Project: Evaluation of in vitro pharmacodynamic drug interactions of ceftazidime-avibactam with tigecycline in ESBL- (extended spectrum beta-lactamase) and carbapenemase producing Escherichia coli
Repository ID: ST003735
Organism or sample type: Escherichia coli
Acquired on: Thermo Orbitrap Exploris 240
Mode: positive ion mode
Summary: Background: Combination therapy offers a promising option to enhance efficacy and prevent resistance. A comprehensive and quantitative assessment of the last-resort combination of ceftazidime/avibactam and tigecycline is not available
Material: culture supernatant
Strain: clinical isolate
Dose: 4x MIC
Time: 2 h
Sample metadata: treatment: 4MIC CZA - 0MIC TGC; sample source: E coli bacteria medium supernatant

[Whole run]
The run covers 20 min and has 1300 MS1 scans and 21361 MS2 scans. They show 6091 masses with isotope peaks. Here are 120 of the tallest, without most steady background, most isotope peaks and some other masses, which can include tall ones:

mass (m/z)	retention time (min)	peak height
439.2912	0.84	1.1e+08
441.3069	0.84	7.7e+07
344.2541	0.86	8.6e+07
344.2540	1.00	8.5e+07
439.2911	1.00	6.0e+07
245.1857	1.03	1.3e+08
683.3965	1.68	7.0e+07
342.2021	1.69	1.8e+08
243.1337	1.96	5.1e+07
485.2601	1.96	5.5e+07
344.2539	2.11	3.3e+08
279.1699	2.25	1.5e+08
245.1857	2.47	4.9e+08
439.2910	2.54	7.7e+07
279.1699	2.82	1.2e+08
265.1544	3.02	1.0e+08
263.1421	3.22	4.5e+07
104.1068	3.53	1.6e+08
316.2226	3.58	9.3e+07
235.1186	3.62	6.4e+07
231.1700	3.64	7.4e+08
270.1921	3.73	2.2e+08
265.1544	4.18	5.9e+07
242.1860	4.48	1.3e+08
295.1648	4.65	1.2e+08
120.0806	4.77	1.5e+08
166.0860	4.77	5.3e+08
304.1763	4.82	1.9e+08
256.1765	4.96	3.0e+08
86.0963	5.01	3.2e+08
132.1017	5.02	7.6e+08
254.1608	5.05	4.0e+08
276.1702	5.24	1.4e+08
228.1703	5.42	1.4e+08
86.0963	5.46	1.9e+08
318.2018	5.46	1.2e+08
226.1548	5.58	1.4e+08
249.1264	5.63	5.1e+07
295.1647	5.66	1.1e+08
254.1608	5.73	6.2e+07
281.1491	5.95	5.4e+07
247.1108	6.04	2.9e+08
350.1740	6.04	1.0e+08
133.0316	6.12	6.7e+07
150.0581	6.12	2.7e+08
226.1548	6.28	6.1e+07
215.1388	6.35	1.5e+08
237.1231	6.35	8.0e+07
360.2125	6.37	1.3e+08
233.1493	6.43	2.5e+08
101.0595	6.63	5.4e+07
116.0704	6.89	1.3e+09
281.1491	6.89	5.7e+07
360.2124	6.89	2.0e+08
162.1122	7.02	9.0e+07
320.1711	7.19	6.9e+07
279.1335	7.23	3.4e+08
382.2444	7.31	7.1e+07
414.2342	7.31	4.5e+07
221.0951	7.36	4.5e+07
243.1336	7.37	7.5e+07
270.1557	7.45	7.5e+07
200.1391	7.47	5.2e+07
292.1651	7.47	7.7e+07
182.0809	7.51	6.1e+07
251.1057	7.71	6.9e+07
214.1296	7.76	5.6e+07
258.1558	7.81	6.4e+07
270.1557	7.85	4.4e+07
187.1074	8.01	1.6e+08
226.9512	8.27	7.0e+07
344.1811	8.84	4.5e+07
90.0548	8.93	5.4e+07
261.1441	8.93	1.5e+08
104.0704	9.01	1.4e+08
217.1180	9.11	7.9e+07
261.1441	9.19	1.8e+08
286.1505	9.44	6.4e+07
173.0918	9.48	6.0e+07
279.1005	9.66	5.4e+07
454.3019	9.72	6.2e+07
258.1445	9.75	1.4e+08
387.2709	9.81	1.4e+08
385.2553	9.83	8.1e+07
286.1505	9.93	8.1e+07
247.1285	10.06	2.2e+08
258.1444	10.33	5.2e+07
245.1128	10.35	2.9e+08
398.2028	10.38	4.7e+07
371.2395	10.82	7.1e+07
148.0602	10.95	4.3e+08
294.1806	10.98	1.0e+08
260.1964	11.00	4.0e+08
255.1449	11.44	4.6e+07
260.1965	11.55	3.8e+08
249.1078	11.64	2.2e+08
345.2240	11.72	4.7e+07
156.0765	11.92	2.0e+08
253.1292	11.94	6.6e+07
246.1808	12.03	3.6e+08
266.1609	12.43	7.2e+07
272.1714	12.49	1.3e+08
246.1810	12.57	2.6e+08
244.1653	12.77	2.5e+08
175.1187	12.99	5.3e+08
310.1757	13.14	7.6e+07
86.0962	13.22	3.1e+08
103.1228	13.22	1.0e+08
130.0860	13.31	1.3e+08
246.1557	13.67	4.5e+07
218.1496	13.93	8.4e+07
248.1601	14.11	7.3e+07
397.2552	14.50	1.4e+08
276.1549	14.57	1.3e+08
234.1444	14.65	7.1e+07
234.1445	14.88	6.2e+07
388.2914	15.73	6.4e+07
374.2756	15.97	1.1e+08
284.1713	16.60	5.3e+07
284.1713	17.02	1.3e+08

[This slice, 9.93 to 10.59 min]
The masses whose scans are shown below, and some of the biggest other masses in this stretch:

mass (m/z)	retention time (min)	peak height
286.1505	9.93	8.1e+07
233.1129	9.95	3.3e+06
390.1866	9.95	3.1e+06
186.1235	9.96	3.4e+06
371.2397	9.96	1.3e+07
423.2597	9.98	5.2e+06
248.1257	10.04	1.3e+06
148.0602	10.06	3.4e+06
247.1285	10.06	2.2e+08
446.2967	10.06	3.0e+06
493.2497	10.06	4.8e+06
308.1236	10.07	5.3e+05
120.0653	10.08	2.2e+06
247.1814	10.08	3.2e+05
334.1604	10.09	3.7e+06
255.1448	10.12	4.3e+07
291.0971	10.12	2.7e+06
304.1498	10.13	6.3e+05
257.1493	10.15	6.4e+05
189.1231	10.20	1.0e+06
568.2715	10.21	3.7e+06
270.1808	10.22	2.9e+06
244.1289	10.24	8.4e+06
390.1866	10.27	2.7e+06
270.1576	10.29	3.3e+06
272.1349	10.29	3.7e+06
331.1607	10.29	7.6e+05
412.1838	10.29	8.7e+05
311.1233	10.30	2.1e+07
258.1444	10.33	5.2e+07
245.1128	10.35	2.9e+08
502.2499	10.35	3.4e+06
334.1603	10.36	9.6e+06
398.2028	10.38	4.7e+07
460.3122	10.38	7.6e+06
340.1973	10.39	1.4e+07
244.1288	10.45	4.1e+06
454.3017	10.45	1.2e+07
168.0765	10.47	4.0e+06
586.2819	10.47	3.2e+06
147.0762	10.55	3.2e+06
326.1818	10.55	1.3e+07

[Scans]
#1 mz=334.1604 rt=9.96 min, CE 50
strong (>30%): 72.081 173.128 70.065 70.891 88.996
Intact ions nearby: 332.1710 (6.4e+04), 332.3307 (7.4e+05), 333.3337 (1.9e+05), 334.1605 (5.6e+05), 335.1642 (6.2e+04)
Tentatively Thr-Val-Asp, CC(C)C(NC(=O)C(N)C(C)O)C(=O)NC(CC(=O)O)C(=O)O or a related isomer (C13H23N3O7, [M+H]+). A better scan would help confirm this.
Annotated peaks: m/z 70.065 C4H8N+; m/z 72.081 C4H10N+; m/z 173.128 C8H17N2O2+
Possible structures for C13H23N3O7 [M+H]+ (probability): 22% Thr-Val-Asp, CC(C)C(NC(=O)C(N)C(C)O)C(=O)NC(CC(=O)O)C(=O)O; 3% CNC(CO)C(=O)NC(C(=O)NC(CC(=O)O)C(=O)O)C(C)C (in silico); 3% Val-Thr-Asp, CC(C)C(N)C(=O)NC(C(=O)NC(CC(=O)O)C(=O)O)C(C)O; 72% not listed

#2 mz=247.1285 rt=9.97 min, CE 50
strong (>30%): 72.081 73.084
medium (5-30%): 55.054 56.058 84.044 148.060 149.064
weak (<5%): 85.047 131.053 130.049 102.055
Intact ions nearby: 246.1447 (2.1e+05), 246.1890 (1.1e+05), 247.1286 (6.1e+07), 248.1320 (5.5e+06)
Tentatively Val-Glu, CC(C)C(N)C(=O)NC(CCC(=O)O)C(=O)O or a related isomer (C10H18N2O5, [M+H]+).
Annotated peaks: m/z 55.054 C4H7+; m/z 72.081 C4H10N+; m/z 84.044 C4H6NO+; m/z 148.060 C5H10NO4+ loss of C5H9NO
Possible structures for C10H18N2O5 [M+H]+ (probability): 38% Val-Glu, CC(C)C(N)C(=O)NC(CCC(=O)O)C(=O)O; 62% not listed

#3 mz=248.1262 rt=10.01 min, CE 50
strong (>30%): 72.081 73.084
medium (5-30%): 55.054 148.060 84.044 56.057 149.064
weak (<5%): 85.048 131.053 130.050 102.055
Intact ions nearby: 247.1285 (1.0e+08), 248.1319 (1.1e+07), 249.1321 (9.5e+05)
Low-mass fragments fit 84.044 C4H6NO+, 72.081 C4H10N+, 55.054 C4H7+. Formula: undetermined. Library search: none. The spectrum may be mixed.

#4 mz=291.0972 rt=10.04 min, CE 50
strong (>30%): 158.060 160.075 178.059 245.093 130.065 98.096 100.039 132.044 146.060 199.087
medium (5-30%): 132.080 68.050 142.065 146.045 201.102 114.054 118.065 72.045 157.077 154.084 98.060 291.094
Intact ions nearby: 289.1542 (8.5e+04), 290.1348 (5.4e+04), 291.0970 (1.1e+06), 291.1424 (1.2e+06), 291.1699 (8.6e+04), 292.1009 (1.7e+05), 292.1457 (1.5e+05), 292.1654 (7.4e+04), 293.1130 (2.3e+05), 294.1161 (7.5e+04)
C14H15N2O5+; most likely C14H14N2O5 as [M+H]+. No structure assigned.
Annotated peaks: m/z 68.050 C4H6N+; m/z 72.045 C3H6NO+; m/z 98.060 C5H8NO+; m/z 100.039 C4H6NO2+; m/z 114.054 C5H8NO2+; m/z 118.065 C8H8N+; m/z 130.065 C9H8N+; m/z 132.044 C8H6NO+; m/z 132.080 C9H10N+; m/z 142.065 C10H8N+; m/z 146.045 C5H8NO4+; m/z 146.060 C9H8NO+; m/z 157.077 C10H9N2+; m/z 158.060 C10H8NO+; m/z 160.075 C10H10NO+; m/z 199.087 C12H11N2O+ loss of C2H4O4; m/z 201.102 C12H13N2O+ loss of C2H2O4; m/z 245.093 C13H13N2O3+ loss of CH2O2; m/z 291.094 precursor

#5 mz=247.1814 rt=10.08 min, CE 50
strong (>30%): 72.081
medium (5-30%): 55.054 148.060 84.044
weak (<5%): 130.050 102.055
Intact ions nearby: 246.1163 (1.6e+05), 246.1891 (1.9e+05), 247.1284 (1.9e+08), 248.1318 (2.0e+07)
Low-mass fragments fit 84.044 C4H6NO+, 72.081 C4H10N+, 55.054 C4H7+. Formula: undetermined. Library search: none. The spectrum may be mixed.

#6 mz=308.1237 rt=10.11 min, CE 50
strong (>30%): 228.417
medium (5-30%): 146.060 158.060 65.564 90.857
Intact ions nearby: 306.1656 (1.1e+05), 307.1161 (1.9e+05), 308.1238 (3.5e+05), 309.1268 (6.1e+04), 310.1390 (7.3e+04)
Ion formula probably C14H18N3O5+. A better scan would help confirm this. Much of the strong signal is not assigned to this ion.

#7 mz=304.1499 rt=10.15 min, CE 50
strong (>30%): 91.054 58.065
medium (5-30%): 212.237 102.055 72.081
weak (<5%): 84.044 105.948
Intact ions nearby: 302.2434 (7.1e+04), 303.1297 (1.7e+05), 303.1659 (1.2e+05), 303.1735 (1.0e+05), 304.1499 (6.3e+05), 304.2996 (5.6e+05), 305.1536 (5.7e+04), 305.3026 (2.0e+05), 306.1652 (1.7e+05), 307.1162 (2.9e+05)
C12H22N3O6+; most likely C12H21N3O6 as [M+H]+. No structure assigned. A better scan would help confirm this.
Annotated peaks: m/z 58.065 C3H8N+; m/z 72.081 C4H10N+; m/z 84.044 C4H6NO+; m/z 91.054 C7H7+; m/z 102.055 C4H8NO2+

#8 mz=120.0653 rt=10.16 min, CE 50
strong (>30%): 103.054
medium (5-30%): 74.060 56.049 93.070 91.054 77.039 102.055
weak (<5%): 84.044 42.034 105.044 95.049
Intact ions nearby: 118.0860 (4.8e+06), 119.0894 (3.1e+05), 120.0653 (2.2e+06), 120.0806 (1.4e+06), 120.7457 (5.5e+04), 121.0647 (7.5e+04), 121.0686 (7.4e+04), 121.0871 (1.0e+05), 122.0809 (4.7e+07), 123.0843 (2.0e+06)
Ion formula C4H10NO3+; adduct and structure open.

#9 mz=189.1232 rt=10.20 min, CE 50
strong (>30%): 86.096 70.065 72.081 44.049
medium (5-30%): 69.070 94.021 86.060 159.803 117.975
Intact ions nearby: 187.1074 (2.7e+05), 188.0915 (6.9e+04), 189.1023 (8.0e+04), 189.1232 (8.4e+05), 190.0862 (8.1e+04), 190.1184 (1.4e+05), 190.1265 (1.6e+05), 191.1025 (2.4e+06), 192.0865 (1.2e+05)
C8H17N2O3+; most likely C8H16N2O3 as [M+H]+. No structure assigned. A better scan would help confirm this.
Annotated peaks: m/z 44.049 C2H6N+; m/z 69.070 C5H9+; m/z 70.065 C4H8N+; m/z 72.081 C4H10N+; m/z 86.060 C4H8NO+; m/z 86.096 C5H12N+

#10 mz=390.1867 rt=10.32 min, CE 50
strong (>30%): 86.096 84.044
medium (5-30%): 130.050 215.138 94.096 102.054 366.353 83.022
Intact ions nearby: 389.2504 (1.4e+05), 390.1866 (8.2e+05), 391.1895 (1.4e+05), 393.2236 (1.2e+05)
C16H28N3O8+; most likely C16H27N3O8 as [M+H]+. No structure assigned.
Annotated peaks: m/z 84.044 C4H6NO+; m/z 86.096 C5H12N+; m/z 102.054 C4H8NO2+; m/z 130.050 C5H8NO3+; m/z 215.138 C10H19N2O3+
Possible structures for C16H27N3O8 [M+H]+ (probability): 17% Leu-Glu-Glu, CC(C)CC(N)C(=O)NC(CCC(=O)O)C(=O)NC(CCC(=O)O)C(=O)O; 8% Ile-Glu-Glu, CCC(C)C(N)C(=O)NC(CCC(=O)O)C(=O)NC(CCC(=O)O)C(=O)O; 75% not listed

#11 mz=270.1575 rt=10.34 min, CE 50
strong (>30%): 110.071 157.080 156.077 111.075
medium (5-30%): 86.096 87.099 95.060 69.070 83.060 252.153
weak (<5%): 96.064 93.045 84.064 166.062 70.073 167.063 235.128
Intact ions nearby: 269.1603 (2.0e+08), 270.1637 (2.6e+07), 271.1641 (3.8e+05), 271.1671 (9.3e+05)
Low-mass fragments fit 156.077 C6H10N3O2+, 110.071 C5H8N3+, 95.060 C5H7N2+, 86.096 C5H12N+, 83.060 C4H7N2+, 69.070 C5H9+. Formula: undetermined. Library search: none. The spectrum may be mixed.

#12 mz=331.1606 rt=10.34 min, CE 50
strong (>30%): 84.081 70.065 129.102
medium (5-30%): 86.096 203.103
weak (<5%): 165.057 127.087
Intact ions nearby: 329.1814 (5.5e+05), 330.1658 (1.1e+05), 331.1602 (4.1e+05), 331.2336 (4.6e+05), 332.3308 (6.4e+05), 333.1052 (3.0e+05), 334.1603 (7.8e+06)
C13H23N4O6+; most likely C13H22N4O6 as [M+H]+. No structure assigned. Class: Polypeptides. The spectrum may be mixed.
Annotated peaks: m/z 70.065 C4H8N+; m/z 84.081 C5H10N+; m/z 86.096 C5H12N+; m/z 127.087 C6H11N2O+; m/z 129.102 C6H13N2O+; m/z 203.103 C8H15N2O4+

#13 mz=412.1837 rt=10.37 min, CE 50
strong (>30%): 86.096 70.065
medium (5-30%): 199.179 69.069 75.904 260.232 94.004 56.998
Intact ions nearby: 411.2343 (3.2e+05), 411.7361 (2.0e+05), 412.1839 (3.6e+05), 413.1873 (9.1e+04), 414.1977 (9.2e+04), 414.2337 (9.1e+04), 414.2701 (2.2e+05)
Ion formula probably C15H31N3O8P+.
Annotated peaks: m/z 56.998 C2HO2+; m/z 69.069 C5H9+; m/z 70.065 C4H8N+; m/z 86.096 C5H12N+; m/z 94.004 C3N3O+

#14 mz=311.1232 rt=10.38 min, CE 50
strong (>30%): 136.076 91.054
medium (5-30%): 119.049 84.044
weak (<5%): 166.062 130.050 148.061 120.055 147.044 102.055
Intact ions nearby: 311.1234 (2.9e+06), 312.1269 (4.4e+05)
Likely tyrosylglutamic acid, NC(Cc1ccc(O)cc1)C(=O)NC(CCC(=O)O)C(=O)O or a close isomer (C14H18N2O6, [M+H]+).
Annotated peaks: m/z 84.044 C4H6NO+; m/z 91.054 C7H7+; m/z 119.049 C8H7O+; m/z 136.076 C8H10NO+

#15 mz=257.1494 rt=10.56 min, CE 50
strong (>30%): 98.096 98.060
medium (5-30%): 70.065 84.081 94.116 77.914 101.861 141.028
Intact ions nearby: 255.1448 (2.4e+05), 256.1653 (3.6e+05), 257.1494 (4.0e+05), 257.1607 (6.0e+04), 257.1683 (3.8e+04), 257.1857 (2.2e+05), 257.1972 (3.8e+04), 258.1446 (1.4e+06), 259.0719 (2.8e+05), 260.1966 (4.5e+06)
C12H21N2O4+; most likely C12H20N2O4 as [M+H]+. No structure assigned.
Annotated peaks: m/z 70.065 C4H8N+; m/z 84.081 C5H10N+; m/z 98.060 C5H8NO+; m/z 98.096 C6H12N+
Possible structures for C12H20N2O4 [M+H]+ (probability): 10% CCC(C)C(NC(=O)CN1CCCC1=O)C(=O)O; 6% CC(C)CC(NC(=O)C1CCCN1C=O)C(=O)O (in silico); 5% CCC(C)C(NC(=O)C1CCCN1C=O)C(=O)O (in silico); 3% CC(C)CC(NC(=O)CN1CCCC1=O)C(=O)O; 76% not listed

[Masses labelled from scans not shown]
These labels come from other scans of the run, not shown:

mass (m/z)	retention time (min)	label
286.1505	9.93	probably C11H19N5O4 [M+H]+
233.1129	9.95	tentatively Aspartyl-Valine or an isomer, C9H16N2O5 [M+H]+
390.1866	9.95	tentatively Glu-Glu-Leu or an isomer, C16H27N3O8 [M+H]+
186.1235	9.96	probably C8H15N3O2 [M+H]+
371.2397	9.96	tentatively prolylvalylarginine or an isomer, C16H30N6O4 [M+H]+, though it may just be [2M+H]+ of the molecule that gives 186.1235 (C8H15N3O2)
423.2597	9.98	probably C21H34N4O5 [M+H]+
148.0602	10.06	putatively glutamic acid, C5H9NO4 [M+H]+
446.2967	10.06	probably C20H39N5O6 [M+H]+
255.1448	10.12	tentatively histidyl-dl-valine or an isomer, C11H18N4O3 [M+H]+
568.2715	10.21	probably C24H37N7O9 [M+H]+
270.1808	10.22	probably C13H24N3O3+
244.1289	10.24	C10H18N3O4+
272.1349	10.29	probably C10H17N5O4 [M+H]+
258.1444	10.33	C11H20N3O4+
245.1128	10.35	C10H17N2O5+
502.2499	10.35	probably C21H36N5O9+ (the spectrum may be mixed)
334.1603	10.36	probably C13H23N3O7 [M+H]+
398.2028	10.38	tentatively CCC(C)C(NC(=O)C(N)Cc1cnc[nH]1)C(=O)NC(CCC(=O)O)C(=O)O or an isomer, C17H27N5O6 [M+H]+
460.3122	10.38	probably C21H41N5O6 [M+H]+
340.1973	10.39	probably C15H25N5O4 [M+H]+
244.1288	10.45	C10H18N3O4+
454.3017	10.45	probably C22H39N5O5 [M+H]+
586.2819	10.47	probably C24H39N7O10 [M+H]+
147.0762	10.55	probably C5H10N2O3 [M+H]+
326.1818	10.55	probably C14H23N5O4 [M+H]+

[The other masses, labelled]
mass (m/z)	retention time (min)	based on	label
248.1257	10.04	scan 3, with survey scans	probably an isotope peak of 247.1285
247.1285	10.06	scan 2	tentatively Val-Glu or an isomer, C10H18N2O5 [M+H]+
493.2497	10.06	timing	probably [2M+H]+ of the molecule that gives 247.1285 (tentatively Val-Glu or an isomer)
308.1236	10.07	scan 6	tentatively C14H18N3O5+ (the spectrum may be mixed)
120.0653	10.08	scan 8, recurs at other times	probably C4H10NO3+ (perhaps background, or a peak's tail)
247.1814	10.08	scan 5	unknown
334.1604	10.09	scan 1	tentatively Thr-Val-Asp or an isomer, C13H23N3O7 [M+H]+
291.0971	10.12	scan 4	probably C14H14N2O5 [M+H]+
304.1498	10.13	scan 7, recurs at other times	probably C12H21N3O6 [M+H]+ (perhaps background, or a peak's tail)
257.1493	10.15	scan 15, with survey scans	probably an isotope peak of 255.1448, and not the ion that its scan alone suggests
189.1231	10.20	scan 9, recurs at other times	probably C8H16N2O3 [M+H]+ (perhaps background, or a peak's tail)
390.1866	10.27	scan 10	probably C16H27N3O8 [M+H]+
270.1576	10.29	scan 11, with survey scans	probably an isotope peak of 269.1604
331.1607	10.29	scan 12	probably C13H22N4O6 [M+H]+ (the spectrum may be mixed)
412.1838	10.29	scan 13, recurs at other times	tentatively C15H31N3O8P+ (perhaps background, or a peak's tail)
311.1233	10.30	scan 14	likely tyrosylglutamic acid or an isomer, C14H18N2O6 [M+H]+
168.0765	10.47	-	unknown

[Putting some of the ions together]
- At 10.06 min, 2 masses probably come from one molecule, tentatively Val-Glu or an isomer (C10H18N2O5): 247.1285 [M+H]+ and 493.2497 [2M+H]+.